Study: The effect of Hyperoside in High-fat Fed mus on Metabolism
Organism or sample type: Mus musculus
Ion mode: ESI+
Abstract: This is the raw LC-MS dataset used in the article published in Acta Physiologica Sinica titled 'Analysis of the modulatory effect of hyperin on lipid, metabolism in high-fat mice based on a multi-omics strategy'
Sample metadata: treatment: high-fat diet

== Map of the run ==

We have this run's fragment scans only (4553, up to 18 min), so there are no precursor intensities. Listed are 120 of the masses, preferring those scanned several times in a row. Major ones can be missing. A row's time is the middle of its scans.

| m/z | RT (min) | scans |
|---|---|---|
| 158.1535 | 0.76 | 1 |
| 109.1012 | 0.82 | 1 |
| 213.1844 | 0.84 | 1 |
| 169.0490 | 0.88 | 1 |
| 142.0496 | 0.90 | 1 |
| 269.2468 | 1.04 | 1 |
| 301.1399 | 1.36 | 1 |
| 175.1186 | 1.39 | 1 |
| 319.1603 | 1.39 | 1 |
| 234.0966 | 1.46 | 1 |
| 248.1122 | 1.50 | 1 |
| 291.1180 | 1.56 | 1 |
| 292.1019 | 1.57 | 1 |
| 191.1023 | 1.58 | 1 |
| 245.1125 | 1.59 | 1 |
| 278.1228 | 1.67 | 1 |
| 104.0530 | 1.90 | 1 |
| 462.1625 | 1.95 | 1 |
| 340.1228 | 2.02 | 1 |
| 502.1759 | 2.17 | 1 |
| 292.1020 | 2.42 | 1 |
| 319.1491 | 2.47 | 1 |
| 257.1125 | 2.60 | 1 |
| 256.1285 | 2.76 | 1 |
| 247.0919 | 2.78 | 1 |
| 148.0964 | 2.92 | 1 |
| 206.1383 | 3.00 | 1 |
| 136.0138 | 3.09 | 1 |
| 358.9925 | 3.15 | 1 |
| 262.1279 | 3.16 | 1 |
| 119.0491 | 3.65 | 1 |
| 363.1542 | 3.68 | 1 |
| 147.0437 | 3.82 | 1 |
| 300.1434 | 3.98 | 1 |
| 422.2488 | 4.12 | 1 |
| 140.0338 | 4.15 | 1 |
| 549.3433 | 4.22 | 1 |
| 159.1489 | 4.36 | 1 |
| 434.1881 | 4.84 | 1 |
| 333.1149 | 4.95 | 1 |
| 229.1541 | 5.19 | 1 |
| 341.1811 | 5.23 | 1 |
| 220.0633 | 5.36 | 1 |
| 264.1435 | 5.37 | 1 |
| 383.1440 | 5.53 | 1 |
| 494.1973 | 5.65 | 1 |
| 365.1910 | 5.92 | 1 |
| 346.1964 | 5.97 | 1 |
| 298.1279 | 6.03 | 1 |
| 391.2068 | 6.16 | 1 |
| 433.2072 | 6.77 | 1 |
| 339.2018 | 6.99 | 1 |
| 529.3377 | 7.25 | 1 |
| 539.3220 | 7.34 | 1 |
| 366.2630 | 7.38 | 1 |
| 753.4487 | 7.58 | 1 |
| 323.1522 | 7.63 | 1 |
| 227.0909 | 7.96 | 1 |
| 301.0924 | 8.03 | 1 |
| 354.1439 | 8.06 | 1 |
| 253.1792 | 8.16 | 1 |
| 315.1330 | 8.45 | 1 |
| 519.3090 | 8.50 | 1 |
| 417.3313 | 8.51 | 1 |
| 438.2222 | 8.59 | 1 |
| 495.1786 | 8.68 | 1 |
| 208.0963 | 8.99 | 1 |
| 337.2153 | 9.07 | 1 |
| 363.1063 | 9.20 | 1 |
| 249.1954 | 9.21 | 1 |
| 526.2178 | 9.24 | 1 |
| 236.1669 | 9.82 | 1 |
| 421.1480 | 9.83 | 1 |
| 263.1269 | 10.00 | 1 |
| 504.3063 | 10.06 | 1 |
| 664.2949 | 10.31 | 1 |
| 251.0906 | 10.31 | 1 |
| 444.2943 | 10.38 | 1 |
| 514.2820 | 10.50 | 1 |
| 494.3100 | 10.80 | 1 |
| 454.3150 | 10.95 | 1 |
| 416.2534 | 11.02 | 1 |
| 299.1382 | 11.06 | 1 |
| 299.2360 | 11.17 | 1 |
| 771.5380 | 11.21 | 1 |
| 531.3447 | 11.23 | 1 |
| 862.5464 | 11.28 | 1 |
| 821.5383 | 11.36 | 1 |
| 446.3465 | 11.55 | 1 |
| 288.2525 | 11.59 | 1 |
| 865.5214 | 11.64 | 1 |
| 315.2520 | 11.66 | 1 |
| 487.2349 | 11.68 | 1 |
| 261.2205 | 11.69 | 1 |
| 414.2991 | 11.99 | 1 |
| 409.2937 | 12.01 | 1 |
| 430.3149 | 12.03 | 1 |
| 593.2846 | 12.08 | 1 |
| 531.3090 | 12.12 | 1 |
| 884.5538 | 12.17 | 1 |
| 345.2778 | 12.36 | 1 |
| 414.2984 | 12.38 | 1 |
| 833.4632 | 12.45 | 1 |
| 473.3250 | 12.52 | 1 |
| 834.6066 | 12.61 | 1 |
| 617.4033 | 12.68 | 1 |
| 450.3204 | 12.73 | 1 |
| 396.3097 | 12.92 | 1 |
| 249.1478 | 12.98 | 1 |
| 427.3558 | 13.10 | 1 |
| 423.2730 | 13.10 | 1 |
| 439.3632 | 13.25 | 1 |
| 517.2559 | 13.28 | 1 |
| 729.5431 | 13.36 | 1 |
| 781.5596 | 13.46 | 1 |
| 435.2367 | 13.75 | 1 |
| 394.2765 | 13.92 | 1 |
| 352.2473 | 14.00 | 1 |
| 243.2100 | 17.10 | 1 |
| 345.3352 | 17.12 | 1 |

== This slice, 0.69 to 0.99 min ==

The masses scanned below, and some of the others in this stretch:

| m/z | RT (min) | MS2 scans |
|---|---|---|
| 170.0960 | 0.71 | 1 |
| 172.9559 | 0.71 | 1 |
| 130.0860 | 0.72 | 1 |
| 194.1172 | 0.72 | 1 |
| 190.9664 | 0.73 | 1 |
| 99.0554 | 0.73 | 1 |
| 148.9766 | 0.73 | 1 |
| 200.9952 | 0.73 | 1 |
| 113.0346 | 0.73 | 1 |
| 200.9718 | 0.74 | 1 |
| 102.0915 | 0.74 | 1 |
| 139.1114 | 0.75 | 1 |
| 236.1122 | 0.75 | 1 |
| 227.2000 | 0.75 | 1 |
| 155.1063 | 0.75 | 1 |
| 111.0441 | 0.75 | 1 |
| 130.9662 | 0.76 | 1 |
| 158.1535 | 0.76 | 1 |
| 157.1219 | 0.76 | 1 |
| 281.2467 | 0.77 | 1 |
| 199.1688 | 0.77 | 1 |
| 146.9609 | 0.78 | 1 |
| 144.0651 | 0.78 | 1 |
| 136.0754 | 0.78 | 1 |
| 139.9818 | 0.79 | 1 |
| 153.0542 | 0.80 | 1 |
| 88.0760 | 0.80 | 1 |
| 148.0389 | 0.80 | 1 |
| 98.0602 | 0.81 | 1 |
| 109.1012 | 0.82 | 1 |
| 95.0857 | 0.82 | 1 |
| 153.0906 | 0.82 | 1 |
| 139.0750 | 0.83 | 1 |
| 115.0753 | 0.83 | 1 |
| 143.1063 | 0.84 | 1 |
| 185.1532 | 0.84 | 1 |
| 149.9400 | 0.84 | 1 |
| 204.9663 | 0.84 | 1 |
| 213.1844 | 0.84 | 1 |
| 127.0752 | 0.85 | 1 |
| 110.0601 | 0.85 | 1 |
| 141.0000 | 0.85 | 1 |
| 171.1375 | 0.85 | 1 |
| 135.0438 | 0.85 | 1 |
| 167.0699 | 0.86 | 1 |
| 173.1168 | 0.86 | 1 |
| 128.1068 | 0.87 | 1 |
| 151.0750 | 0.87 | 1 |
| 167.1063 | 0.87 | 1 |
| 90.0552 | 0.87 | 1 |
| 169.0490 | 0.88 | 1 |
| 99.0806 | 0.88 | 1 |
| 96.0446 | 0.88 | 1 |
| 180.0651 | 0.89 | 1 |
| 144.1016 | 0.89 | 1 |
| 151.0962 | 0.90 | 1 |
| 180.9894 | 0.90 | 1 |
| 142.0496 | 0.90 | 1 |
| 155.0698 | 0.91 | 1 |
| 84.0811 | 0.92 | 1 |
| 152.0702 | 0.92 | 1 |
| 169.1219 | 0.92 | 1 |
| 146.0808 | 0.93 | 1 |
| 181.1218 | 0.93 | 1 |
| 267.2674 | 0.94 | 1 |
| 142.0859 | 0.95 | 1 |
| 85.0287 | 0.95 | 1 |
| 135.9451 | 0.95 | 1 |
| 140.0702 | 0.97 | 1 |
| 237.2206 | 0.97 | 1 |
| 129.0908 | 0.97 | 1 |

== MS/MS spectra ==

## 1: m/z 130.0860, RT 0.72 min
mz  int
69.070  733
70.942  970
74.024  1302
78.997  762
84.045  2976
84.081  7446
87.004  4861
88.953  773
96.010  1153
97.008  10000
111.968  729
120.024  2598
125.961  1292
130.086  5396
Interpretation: Ion formula C6H12NO2+; adduct and structure open.

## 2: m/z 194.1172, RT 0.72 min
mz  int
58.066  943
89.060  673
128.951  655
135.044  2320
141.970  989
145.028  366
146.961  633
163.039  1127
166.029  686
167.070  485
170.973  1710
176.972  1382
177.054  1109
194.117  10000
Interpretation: Ion C11H16NO2+, likely [M+H]+ of C11H15NO2; structure open.

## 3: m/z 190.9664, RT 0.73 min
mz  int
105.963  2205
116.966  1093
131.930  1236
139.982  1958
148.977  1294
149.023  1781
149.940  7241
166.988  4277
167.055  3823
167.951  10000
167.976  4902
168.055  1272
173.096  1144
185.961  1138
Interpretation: Precursor loses C2H2O3 to 116.966.

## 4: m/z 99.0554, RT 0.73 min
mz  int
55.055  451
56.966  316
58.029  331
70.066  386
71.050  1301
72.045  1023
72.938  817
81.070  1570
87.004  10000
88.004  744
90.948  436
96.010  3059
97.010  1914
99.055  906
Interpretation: Tentative composition C4H7N2O+. The call may need more than this one scan. Some main peaks are unassigned, so the spectrum may be mixed.

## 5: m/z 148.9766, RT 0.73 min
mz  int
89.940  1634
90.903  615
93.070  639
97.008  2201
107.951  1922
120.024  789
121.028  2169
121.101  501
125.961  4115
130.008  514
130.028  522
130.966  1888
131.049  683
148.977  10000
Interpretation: Reads as iron adduct ion (FeC2H7NO3+). Estimated probability 0.97.

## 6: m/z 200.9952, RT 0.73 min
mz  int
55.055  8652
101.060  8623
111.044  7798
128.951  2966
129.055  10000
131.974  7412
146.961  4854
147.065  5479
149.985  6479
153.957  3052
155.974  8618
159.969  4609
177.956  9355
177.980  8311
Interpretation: Reads as inorganic or metal-containing ion. Estimated probability 0.80.

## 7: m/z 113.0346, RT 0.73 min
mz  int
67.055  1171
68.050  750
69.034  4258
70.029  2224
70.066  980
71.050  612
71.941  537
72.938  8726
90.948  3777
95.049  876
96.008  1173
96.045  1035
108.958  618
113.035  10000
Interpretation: Ion C4H5N2O2+, likely [M+H]+ of C4H4N2O2; structure open.

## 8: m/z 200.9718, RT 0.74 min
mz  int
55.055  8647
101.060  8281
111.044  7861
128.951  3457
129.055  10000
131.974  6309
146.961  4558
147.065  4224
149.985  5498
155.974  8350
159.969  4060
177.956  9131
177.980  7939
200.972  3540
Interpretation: Unknown.

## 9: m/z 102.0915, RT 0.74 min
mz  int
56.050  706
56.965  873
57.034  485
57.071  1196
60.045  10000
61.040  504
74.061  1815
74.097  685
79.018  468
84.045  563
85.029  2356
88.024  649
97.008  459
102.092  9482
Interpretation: Ion formula C5H12NO+; adduct and structure open. Estimated probability 1.00.
Assigned peaks:
102.092: C5H12NO+ precursor
74.097: C4H12N+ (CO lost)
74.061: C3H8NO+ (C2H4 lost)
60.045: C2H6NO+ (C3H6 lost)
57.071: C4H9+ (CH3NO lost)
57.034: C3H5O+ (C2H7N lost)
56.050: C3H6N+ (C2H6O lost)

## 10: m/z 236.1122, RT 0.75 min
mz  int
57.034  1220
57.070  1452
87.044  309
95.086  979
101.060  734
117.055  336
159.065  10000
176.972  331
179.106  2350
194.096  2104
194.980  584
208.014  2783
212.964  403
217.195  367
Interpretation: Ion formula C9H18NO6+; adduct and structure open. Estimated probability 0.99.
Structure candidates for C9H14O6 [M+NH4]+, most likely first:
triacetin, CC(=O)OCC(COC(C)=O)OC(C)=O (36%)
other (64%)
Assigned peaks:
159.065: C7H11O4+ (C2H7NO2 lost)
101.060: C5H9O2+
95.086: C7H11+
57.070: C4H9+
57.034: C3H5O+

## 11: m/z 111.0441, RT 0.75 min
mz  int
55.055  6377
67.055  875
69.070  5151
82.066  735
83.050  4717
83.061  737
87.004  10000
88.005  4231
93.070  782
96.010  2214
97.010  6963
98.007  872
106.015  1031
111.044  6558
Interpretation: Tentative composition C6H7O2+. The call may need more than this one scan. Some main peaks are unassigned, so the spectrum may be mixed.

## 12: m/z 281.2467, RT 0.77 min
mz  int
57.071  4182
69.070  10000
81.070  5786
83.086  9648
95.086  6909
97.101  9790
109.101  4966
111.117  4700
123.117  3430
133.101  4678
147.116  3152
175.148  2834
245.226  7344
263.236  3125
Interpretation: Ion formula C18H33O2+; adduct and structure open. Estimated probability 1.00. Class: Fatty Acyls.
Assigned peaks:
263.236: C18H31O+ (H2O lost)
245.226: C18H29+ (2 H2O lost)
147.116: C11H15+
133.101: C10H13+
123.117: C9H15+
111.117: C8H15+
109.101: C8H13+
97.101: C7H13+
95.086: C7H11+
83.086: C6H11+
81.070: C6H9+
69.070: C5H9+
57.071: C4H9+

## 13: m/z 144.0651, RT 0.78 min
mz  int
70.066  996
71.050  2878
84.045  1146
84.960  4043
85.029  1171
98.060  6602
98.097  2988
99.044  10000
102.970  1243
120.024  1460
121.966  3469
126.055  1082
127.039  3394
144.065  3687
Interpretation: Ion formula C6H10NO3+; adduct and structure open. Estimated probability 0.98.
Assigned peaks:
144.065: C6H10NO3+ precursor
127.039: C6H7O3+ (NH3 lost)
126.055: C6H8NO2+ (H2O lost)
99.044: C5H7O2+ (CH3NO lost)
98.060: C5H8NO+ (CH2O2 lost)
85.029: C4H5O2+ (C2H5NO lost)
84.045: C4H6NO+ (C2H4O2 lost)
71.050: C4H7O+ (C2H3NO2 lost)
70.066: C4H8N+ (C2H2O3 lost)

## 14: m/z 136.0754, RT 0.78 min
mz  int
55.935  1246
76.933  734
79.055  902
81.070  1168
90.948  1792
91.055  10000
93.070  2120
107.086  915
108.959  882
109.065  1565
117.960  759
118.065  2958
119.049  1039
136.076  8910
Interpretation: Ion formula C8H10NO+; adduct and structure open. Estimated probability 1.00.
Assigned peaks:
136.076: C8H10NO+ precursor
119.049: C8H7O+ (NH3 lost)
118.065: C8H8N+ (H2O lost)
109.065: C7H9O+ (HCN lost)
93.070: C7H9+ (HNCO lost)
91.055: C7H7+ (CH3NO lost)
81.070: C6H9+ (C2HNO lost)
79.055: C6H7+ (C2H3NO lost)

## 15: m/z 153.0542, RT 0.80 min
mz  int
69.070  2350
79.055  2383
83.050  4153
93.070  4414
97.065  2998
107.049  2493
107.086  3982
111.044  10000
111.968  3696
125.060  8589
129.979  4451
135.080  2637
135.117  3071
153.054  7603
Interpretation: Ion C8H9O3+, likely [M+H]+ of C8H8O3; structure open. Estimated probability 0.91. Class: Phenols.
Structure candidates for C8H8O3 [M+H]+, most likely first:
Vanillin, COc1cc(C=O)ccc1O (15%)
Ortho-Vanillin, COc1cccc(C=O)c1O (9%)
other (76%)
Assigned peaks:
153.054: C8H9O3+ precursor
125.060: C7H9O2+ (CO lost)
111.044: C6H7O2+ (C2H2O lost)
107.049: C7H7O+ (CH2O2 lost)
97.065: C6H9O+ (C2O2 lost)
83.050: C5H7O+ (C3H2O2 lost)
79.055: C6H7+ (C2H2O3 lost)
69.070: C5H9+ (C3O3 lost)

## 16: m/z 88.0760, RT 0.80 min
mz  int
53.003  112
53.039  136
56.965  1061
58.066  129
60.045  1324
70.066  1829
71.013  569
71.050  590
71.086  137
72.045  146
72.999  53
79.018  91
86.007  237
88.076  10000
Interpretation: Ion C4H10NO+, likely [M+H]+ of C4H9NO; structure open. Estimated probability 0.90.
Structure candidates for C4H9NO [M+H]+, most likely first:
N-ethylacetamide, CCNC(C)=O (43%)
3-methylazetidin-2-ol, CC1CNC1O (6%)
1-methylazetidin-2-ol, CN1CCC1O (6%)
2-methylazetidin-2-ol, CC1(O)CCN1 (4%)
other (41%)
Assigned peaks:
88.076: C4H10NO+ precursor
72.045: C3H6NO+ (CH4 lost)
71.050: C4H7O+ (NH3 lost)
70.066: C4H8N+ (H2O lost)
60.045: C2H6NO+ (C2H4 lost)
58.066: C3H8N+ (CH2O lost)
53.039: C4H5+ (H2O + NH3 lost)

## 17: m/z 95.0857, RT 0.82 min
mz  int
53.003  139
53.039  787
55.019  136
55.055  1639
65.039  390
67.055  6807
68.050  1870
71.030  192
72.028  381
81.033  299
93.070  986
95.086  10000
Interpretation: Ion formula C7H11+; adduct and structure open. Estimated probability 1.00.
Structure candidates for C7H12O [M+H-H2O]+, most likely first:
2E,4Z-Heptadien-1-ol, CCC=CC=CCO (13%)
other (87%)
Assigned peaks:
95.086: C7H11+ precursor
67.055: C5H7+ (C2H4 lost)
65.039: C5H5+ (C2H6 lost)
55.055: C4H7+ (C3H4 lost)
53.039: C4H5+ (C3H6 lost)

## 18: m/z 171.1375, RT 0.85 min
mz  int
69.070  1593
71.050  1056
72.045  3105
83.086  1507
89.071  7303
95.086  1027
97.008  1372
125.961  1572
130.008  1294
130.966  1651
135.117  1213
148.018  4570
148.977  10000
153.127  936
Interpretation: Ion C10H19O2+, likely [M+H]+ of C10H18O2; structure open. Some main peaks are unassigned, so the spectrum may be mixed.

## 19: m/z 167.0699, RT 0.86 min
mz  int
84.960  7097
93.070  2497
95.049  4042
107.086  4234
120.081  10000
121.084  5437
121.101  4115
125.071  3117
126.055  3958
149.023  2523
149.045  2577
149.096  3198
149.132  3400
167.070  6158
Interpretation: Precursor loses C2H2O3 to 93.070. Fragments with one fitting formula: 126.055 C6H8NO2+, 125.071 C6H9N2O+, 107.086 C8H11+, 95.049 C6H7O+, 93.070 C7H9+.

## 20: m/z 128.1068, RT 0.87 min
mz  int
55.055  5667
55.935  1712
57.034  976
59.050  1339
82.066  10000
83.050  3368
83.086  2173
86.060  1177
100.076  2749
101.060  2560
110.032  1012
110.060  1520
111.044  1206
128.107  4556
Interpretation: Ion formula C7H14NO+; adduct and structure open. Estimated probability 0.98.
Structure candidates for C7H15NO2 [M+H-H2O]+, most likely first:
2-Aminoheptanoic acid, CCCCCC(N)C(=O)O (7%)
2-amino-4-methylhexanoic acid, CCC(C)CC(N)C(=O)O (3%)
other (90%)
Assigned peaks:
128.107: C7H14NO+ precursor
100.076: C5H10NO+ (C2H4 lost)
86.060: C4H8NO+ (C3H6 lost)
83.086: C6H11+ (CH3NO lost)
83.050: C5H7O+ (C2H7N lost)
82.066: C5H8N+ (C2H6O lost)
59.050: C3H7O+ (C4H7N lost)
57.034: C3H5O+ (C4H9N lost)
55.055: C4H7+ (C3H7NO lost)

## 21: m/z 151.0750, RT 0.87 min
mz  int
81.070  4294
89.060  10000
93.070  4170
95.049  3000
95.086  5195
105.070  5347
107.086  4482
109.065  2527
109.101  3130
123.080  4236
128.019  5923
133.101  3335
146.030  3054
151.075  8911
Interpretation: Ion formula C9H11O2+; adduct and structure open. Estimated probability 1.00.
Assigned peaks:
151.075: C9H11O2+ precursor
123.080: C8H11O+ (CO lost)
109.065: C7H9O+ (C2H2O lost)
107.086: C8H11+ (CO2 lost)
105.070: C8H9+ (CH2O2 lost)
95.086: C7H11+ (C2O2 lost)
95.049: C6H7O+ (C3H4O lost)
93.070: C7H9+ (C2H2O2 lost)
81.070: C6H9+ (C3H2O2 lost)

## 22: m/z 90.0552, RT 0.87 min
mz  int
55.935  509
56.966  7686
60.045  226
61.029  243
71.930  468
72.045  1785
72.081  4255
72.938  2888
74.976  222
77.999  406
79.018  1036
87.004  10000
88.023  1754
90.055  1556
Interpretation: Precursor loses H2O to 72.045.

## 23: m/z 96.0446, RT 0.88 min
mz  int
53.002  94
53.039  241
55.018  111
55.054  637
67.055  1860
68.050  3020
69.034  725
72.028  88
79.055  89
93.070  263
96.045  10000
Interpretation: Ion formula C5H6NO+; adduct and structure open. Estimated probability 0.99.
Assigned peaks:
96.045: C5H6NO+ precursor
69.034: C4H5O+ (HCN lost)
68.050: C4H6N+ (CO lost)
53.039: C4H5+ (HNCO lost)

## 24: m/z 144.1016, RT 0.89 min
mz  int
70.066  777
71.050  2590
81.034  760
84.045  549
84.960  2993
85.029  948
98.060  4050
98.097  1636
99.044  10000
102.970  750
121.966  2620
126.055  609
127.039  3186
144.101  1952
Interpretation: Ion formula C7H14NO2+; adduct and structure open. Estimated probability 0.99.
Assigned peaks:
144.101: C7H14NO2+ precursor
99.044: C5H7O2+ (C2H7N lost)
98.097: C6H12N+ (CH2O2 lost)
98.060: C5H8NO+ (C2H6O lost)
85.029: C4H5O2+ (C3H9N lost)
84.045: C4H6NO+ (C3H8O lost)
81.034: C5H5O+
71.050: C4H7O+ (C3H7NO lost)
70.066: C4H8N+ (C3H6O2 lost)

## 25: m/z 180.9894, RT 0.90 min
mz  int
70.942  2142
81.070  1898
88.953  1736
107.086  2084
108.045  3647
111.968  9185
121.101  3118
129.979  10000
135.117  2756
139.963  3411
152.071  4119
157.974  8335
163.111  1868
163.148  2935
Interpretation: No confident match or formula.

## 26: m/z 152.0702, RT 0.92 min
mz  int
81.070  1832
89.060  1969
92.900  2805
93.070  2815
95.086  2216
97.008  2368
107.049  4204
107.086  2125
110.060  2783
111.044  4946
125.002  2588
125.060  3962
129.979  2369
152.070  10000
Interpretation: Ion formula C8H10NO2+; adduct and structure open. Estimated probability 0.99.
Assigned peaks:
152.070: C8H10NO2+ precursor
125.060: C7H9O2+ (HCN lost)
111.044: C6H7O2+ (C2H3N lost)
110.060: C6H8NO+ (C2H2O lost)
107.049: C7H7O+ (CH3NO lost)
93.070: C7H9+ (CHNO2 lost)
81.070: C6H9+ (C2HNO2 lost)

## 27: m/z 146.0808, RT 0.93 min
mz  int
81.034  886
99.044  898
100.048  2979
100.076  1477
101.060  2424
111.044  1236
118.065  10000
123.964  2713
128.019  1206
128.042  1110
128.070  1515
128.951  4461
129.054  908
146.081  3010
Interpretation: Ion C6H12NO3+, likely [M+H]+ of C6H11NO3; structure open. Some main peaks are unassigned, so the spectrum may be mixed.

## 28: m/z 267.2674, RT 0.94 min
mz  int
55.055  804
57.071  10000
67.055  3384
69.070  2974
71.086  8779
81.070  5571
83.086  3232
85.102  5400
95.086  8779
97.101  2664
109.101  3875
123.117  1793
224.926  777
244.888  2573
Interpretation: Ion formula C18H35O+; adduct and structure open. Estimated probability 1.00. Class: Fatty Acyls.
Assigned peaks:
123.117: C9H15+
109.101: C8H13+
97.101: C7H13+
95.086: C7H11+
85.102: C6H13+
83.086: C6H11+
81.070: C6H9+
71.086: C5H11+
69.070: C5H9+
67.055: C5H7+
57.071: C4H9+
55.055: C4H7+

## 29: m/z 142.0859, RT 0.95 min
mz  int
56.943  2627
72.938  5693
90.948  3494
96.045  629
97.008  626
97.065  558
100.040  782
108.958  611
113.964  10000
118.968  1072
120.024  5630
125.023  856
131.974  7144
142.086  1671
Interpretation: Tentative composition C7H12NO2+. Some main peaks are unassigned, so the spectrum may be mixed.

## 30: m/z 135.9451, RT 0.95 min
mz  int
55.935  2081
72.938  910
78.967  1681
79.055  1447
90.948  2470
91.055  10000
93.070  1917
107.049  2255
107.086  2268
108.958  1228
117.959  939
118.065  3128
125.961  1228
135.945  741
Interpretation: Unassigned.

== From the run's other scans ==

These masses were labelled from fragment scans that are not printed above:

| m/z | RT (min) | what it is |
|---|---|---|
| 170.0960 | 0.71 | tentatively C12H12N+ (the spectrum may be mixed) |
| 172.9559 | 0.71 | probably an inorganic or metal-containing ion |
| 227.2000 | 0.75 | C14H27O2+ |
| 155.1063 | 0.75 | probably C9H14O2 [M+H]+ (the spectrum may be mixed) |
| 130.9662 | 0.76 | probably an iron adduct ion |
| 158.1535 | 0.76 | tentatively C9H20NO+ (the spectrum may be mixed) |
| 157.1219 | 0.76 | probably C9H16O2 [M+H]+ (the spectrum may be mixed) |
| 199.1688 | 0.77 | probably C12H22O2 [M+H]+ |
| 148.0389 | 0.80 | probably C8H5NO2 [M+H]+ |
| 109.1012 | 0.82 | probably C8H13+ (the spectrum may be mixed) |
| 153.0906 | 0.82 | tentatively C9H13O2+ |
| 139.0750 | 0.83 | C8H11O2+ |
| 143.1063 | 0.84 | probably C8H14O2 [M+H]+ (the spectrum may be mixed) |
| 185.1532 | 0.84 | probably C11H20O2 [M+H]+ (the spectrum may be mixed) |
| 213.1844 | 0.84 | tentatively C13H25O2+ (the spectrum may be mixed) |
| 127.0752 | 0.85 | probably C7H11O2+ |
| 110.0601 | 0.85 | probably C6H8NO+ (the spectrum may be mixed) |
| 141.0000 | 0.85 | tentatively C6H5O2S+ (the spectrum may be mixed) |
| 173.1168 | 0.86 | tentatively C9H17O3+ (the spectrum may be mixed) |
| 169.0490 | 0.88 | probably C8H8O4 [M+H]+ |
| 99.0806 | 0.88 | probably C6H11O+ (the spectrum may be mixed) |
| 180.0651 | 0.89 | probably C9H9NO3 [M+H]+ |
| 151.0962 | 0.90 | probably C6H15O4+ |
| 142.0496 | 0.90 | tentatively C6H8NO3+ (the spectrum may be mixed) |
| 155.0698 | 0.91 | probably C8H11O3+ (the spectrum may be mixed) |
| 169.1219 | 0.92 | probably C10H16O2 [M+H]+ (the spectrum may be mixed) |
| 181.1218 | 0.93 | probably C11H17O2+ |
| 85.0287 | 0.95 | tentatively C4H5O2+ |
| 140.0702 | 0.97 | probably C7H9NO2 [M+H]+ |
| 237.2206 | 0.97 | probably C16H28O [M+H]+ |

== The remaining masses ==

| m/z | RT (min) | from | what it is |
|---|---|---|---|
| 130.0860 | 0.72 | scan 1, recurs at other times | probably C6H12NO2+ (perhaps background, or a peak's tail) |
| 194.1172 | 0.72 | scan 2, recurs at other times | probably C11H15NO2 [M+H]+ (perhaps background, or a peak's tail) |
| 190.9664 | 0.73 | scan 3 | unknown |
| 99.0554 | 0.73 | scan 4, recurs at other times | tentatively C4H7N2O+ (the spectrum may be mixed) (perhaps background, or a peak's tail) |
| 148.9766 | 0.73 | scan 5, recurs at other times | probably an iron adduct ion (perhaps background, or a peak's tail) |
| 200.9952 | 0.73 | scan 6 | probably an inorganic or metal-containing ion |
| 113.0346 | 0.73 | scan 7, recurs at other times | probably C4H4N2O2 [M+H]+ (perhaps background, or a peak's tail) |
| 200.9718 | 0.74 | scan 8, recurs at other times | unknown (perhaps background, or a peak's tail) |
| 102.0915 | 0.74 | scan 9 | C5H12NO+ |
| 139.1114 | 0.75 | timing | probably [M+H-H2O]+ of the molecule that gives 157.1219 (C9H16O2) |
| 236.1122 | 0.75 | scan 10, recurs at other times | C9H18NO6+ (perhaps background, or a peak's tail) |
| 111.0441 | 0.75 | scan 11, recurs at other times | tentatively C6H7O2+ (the spectrum may be mixed) (perhaps background, or a peak's tail) |
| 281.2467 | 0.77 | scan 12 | C18H33O2+ |
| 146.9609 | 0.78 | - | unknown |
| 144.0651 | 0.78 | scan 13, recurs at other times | C6H10NO3+ (perhaps background, or a peak's tail) |
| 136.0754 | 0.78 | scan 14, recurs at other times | C8H10NO+ (perhaps background, or a peak's tail) |
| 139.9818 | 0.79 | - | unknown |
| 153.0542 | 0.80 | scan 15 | probably C8H8O3 [M+H]+ |
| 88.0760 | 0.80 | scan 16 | probably C4H9NO [M+H]+ |
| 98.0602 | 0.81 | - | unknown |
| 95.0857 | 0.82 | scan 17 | C7H11+ |
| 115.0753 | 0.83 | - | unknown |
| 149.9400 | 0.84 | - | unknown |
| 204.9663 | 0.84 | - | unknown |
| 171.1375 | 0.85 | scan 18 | probably C10H18O2 [M+H]+ (the spectrum may be mixed) |
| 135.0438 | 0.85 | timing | probably [M+H-H2O]+ of the molecule that gives 153.0542 (C8H8O3) |
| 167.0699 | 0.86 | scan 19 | unknown |
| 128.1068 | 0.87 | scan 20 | C7H14NO+ |
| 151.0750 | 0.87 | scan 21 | C9H11O2+ |
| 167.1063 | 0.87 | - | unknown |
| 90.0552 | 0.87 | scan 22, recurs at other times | unknown (perhaps background, or a peak's tail) |
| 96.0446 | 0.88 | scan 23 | C5H6NO+ |
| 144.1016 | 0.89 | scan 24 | C7H14NO2+ |
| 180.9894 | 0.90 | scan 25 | unknown |
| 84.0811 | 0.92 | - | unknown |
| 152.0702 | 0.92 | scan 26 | C8H10NO2+ |
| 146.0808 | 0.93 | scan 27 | probably C6H11NO3 [M+H]+ (the spectrum may be mixed) |
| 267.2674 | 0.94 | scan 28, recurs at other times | C18H35O+ (perhaps background, or a peak's tail) |
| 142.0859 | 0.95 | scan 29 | tentatively C7H12NO2+ (the spectrum may be mixed) |
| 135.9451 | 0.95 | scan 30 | unknown |
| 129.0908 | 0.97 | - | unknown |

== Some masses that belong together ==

- At 0.76 min, 2 masses probably come from one molecule, C9H16O2: 157.1219 [M+H]+ and 139.1114 [M+H-H2O]+.
- At 0.80 min, 2 masses probably come from one molecule, C8H8O3: 153.0542 [M+H]+ and 135.0438 [M+H-H2O]+.